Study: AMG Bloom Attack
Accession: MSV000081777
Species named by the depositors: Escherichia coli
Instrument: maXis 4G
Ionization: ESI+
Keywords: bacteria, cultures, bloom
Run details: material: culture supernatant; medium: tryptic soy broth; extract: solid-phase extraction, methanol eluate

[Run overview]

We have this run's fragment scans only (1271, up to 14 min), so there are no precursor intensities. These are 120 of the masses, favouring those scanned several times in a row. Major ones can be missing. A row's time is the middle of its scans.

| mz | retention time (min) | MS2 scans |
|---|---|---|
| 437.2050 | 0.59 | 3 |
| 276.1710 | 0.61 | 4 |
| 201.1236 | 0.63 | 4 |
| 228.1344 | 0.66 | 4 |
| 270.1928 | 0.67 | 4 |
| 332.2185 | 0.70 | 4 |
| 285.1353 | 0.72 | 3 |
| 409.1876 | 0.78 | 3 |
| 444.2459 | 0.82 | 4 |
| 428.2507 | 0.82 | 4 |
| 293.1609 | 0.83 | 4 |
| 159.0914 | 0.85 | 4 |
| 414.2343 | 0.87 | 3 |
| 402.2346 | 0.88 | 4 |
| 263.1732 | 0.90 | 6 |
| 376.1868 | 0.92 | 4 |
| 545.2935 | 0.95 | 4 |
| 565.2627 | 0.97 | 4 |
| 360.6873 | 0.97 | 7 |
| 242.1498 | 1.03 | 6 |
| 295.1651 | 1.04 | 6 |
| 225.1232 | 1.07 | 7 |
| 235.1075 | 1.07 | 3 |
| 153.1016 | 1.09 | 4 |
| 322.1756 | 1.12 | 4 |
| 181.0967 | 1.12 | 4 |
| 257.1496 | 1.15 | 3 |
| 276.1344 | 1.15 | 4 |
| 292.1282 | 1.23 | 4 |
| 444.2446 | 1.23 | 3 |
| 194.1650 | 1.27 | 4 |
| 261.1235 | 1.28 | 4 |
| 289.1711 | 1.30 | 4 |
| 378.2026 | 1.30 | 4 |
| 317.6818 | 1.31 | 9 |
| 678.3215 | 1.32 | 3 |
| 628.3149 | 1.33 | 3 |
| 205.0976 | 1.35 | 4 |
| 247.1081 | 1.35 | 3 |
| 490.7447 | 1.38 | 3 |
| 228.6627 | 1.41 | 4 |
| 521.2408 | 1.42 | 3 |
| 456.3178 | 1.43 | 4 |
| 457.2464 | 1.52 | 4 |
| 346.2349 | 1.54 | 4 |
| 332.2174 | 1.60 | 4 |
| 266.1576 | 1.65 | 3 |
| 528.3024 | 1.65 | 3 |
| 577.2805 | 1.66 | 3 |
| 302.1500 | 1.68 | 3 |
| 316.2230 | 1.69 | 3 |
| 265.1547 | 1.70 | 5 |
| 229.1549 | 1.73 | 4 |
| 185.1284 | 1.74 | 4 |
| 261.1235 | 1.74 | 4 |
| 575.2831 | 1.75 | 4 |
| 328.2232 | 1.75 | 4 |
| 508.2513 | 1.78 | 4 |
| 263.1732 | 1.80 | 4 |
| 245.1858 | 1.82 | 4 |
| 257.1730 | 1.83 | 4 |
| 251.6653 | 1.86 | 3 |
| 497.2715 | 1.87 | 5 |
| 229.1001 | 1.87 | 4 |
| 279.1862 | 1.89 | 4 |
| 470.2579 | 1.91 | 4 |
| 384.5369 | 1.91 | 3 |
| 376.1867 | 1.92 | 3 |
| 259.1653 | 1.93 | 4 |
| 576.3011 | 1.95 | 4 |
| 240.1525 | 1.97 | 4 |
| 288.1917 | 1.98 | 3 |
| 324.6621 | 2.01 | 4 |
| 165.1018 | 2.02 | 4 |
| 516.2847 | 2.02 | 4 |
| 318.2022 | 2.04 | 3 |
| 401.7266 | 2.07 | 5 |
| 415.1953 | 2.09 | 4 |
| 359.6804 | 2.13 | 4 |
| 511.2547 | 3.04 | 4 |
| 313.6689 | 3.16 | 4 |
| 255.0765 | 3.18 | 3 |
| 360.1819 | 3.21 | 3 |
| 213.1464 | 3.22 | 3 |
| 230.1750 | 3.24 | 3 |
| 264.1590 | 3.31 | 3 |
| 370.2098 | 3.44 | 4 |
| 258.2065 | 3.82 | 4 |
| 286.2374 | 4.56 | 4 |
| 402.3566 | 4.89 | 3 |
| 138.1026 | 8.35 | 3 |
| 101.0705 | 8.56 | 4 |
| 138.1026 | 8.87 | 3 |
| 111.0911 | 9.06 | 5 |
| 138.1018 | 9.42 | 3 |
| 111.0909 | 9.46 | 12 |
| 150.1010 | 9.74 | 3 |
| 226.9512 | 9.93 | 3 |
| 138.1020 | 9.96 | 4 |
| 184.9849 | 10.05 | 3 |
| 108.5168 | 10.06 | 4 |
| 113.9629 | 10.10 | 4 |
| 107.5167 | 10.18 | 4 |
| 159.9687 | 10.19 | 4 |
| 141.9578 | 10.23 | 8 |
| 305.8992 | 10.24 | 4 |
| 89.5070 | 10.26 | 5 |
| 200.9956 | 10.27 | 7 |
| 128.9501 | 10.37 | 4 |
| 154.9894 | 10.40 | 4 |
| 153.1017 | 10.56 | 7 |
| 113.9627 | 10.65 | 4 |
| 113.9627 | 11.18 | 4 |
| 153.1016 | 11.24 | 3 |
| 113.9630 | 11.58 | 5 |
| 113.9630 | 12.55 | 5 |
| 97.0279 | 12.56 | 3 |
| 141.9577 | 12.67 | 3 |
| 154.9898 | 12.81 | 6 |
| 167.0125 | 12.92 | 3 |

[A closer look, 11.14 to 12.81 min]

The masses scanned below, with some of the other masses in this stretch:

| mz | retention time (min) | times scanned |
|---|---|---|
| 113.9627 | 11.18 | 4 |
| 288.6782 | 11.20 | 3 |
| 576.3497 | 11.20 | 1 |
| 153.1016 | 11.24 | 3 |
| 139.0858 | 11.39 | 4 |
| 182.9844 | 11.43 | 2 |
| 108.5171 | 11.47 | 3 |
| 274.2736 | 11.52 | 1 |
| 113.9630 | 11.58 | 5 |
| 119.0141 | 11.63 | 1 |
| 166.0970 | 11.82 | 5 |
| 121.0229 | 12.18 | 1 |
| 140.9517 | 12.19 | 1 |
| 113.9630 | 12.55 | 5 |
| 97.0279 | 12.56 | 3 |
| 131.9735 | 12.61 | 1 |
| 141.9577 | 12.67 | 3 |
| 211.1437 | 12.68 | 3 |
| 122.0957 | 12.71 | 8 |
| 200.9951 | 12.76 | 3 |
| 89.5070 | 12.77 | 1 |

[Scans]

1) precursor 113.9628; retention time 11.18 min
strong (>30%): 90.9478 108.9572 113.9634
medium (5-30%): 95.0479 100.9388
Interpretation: Likely iron adduct ion: FeC2H4NO+. This scan alone may not settle the call.

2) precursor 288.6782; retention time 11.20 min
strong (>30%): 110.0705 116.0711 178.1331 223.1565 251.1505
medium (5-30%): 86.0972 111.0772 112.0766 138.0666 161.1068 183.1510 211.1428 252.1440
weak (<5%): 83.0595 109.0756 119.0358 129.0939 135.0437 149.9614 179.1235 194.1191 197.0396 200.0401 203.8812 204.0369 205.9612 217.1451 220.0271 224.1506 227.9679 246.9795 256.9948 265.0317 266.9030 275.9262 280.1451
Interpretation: Small ions: 86.0972 C5H12N+. Often a marker: 86.0972 (leucine or isoleucine immonium); isomers are possible.

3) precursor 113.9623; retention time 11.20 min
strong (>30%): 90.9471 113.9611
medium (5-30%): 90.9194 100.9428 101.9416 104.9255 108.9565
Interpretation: Likely iron adduct ion: FeC2H4NO+. This scan alone may not settle the call.

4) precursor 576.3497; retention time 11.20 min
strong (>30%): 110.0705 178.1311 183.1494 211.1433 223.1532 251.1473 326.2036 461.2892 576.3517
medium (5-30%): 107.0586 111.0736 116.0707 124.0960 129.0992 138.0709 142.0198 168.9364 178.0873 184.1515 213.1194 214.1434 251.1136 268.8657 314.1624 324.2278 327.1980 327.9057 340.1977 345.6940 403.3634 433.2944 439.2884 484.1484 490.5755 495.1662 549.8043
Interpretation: Likely formula C28H45N7O6 ([M+H]+, ion C28H46N7O6+). Class: Polypeptides.
Structure candidates for C28H45N7O6 [M+H]+, most likely first:
  CC(C)CC(NC(=O)C1CCCN1C(=O)C(CC(C)C)NC(=O)C(N)Cc1cnc[nH]1)C(=O)N1CCCC1C(=O)O, p=13%
  CCC(C)C(NC(=O)C1CCCN1C(=O)C(NC(=O)C(N)Cc1cnc[nH]1)C(C)CC)C(=O)N1CCCC1C(=O)O (in silico), p=4%
  CCC(C)C(NC(=O)C(N)Cc1cnc[nH]1)C(=O)N1CCCC1C(=O)NC(CC(C)C)C(=O)N1CCCC1C(=O)O (in silico), p=3%
  none of these, p=80%
Peak formulas, by exact mass:
  m/z 576.3517 precursor
  m/z 439.2884 C22H39N4O5+ (C6H7N3O lost)
  m/z 324.2278 C17H30N3O3+
  m/z 251.1136 C11H15N4O3+
  m/z 214.1434 C11H20NO3+
  m/z 213.1194 C5H17N4O5+
  m/z 211.1433 C11H19N2O2+
  m/z 183.1494 C10H19N2O+
  m/z 178.0873 C10H12NO2+
  m/z 116.0707 C5H10NO2+
  m/z 110.0705 C5H8N3+
  m/z 107.0586 C6H7N2+

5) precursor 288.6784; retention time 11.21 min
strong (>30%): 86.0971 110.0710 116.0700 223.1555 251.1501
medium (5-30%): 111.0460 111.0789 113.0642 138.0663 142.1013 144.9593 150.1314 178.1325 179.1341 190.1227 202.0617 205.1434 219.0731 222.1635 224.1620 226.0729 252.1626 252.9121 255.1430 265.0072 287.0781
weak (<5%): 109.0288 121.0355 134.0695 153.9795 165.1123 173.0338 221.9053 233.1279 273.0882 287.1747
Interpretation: Small ions: 86.0971 C5H12N+. Often a marker: 86.0971 (leucine or isoleucine immonium); isomers are possible.

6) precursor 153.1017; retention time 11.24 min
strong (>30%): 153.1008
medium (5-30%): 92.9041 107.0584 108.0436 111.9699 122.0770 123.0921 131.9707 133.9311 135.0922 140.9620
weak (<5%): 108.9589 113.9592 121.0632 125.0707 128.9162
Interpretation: Tentative composition C8H13N2O+.

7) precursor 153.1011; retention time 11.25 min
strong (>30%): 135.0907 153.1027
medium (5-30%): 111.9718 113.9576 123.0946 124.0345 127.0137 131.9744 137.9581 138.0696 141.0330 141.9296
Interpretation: Ion formula C8H13N2O+; adduct and structure open. This scan alone may not settle the call.

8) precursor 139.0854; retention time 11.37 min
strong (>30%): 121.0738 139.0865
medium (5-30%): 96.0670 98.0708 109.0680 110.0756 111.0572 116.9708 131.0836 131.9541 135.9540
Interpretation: Ion formula C7H11N2O+; adduct and structure open. This scan alone may not settle the call.

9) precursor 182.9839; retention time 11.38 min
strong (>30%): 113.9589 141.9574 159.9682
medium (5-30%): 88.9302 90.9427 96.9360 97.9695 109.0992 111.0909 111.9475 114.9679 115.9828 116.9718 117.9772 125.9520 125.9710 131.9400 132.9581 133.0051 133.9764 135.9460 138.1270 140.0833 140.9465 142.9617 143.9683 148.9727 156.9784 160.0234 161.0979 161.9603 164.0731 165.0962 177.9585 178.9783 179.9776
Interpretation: Likely inorganic or metal-containing ion. This scan alone may not settle the call.

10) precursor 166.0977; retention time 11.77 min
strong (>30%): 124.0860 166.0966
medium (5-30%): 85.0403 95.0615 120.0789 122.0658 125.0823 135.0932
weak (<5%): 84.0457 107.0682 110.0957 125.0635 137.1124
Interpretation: Likely formula C8H11N3O ([M+H]+, ion C8H12N3O+).
Peak formulas, by exact mass:
  m/z 166.0966 precursor
  m/z 124.0860 C6H10N3+ (C2H2O lost)
  m/z 95.0615 C5H7N2+ (C3H5NO lost)
  m/z 85.0403 C3H5N2O+ (C5H7N lost)
  m/z 84.0457 C4H6NO+ (C4H6N2 lost)

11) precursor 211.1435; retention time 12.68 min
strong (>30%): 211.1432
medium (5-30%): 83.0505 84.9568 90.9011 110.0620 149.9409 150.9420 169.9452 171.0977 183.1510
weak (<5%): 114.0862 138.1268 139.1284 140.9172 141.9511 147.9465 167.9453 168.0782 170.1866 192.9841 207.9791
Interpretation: Ion formula C11H19N2O2+; adduct and structure open. This scan alone may not settle the call.

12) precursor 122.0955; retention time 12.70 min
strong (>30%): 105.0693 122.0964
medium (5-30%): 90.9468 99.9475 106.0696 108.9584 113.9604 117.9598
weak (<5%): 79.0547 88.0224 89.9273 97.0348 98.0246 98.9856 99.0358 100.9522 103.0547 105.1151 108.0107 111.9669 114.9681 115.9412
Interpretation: Ion formula C8H12N+; adduct and structure open. Class: Benzene and substituted derivatives. This scan alone may not settle the call.
Peak formulas, by exact mass:
  m/z 122.0964 precursor
  m/z 105.0693 C8H9+ (NH3 lost)

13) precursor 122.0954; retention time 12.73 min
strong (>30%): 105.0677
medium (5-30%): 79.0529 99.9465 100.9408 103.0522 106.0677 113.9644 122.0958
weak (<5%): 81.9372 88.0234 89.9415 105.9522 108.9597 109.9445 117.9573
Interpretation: Ion formula C8H12N+; adduct and structure open. This scan alone may not settle the call.

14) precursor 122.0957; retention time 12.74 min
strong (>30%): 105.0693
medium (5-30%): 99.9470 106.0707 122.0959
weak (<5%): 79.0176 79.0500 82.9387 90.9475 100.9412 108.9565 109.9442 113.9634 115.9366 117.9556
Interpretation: Ion formula C8H12N+; adduct and structure open. Class: Benzene and substituted derivatives. This scan alone may not settle the call.
Peak formulas, by exact mass:
  m/z 122.0959 precursor
  m/z 105.0693 C8H9+ (NH3 lost)

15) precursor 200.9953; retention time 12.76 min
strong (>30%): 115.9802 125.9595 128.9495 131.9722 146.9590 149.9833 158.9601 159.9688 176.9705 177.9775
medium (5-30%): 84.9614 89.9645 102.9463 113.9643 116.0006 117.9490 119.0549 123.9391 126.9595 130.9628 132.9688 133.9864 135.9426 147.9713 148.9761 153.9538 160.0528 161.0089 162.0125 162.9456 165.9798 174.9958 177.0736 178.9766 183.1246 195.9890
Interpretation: Likely inorganic or metal-containing ion.

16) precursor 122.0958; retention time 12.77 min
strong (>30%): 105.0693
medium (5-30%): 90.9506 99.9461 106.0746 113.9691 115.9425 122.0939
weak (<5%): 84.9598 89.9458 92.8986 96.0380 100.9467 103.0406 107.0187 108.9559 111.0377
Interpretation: Ion formula C8H12N+; adduct and structure open. Class: Benzene and substituted derivatives. This scan alone may not settle the call.
Peak formulas, by exact mass:
  m/z 105.0693 C8H9+ (NH3 lost)

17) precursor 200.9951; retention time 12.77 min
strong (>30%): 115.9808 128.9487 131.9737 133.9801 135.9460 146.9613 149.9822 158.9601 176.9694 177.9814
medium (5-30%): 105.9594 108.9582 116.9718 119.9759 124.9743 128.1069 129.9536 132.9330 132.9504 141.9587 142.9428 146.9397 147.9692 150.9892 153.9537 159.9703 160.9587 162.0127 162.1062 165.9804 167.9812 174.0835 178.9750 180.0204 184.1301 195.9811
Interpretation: Likely inorganic or metal-containing ion.

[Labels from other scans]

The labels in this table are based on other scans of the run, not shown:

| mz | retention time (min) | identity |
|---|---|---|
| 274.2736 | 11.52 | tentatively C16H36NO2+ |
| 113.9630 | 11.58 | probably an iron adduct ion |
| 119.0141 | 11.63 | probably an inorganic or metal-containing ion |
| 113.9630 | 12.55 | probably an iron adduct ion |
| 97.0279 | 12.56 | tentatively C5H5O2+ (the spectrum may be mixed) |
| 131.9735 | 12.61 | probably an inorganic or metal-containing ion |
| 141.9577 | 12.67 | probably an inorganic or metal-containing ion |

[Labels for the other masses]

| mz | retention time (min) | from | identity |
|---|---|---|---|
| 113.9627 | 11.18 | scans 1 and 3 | probably an iron adduct ion |
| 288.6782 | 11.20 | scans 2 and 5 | unknown |
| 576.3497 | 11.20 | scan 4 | probably C28H45N7O6 [M+H]+ |
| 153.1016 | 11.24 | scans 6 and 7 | tentatively C8H13N2O+ |
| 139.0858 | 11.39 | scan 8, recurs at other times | probably C7H11N2O+ (perhaps background, or a peak's tail) |
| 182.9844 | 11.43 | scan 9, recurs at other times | probably an inorganic or metal-containing ion (perhaps background, or a peak's tail) |
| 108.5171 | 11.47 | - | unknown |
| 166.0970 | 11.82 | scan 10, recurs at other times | probably C8H11N3O [M+H]+ (perhaps background, or a peak's tail) |
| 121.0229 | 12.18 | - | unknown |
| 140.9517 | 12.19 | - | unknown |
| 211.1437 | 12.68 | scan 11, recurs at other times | probably C11H19N2O2+ (perhaps background, or a peak's tail) |
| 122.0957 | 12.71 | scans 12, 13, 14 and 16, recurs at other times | probably C8H12N+ (perhaps background, or a peak's tail) |
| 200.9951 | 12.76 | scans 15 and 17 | probably an inorganic or metal-containing ion |
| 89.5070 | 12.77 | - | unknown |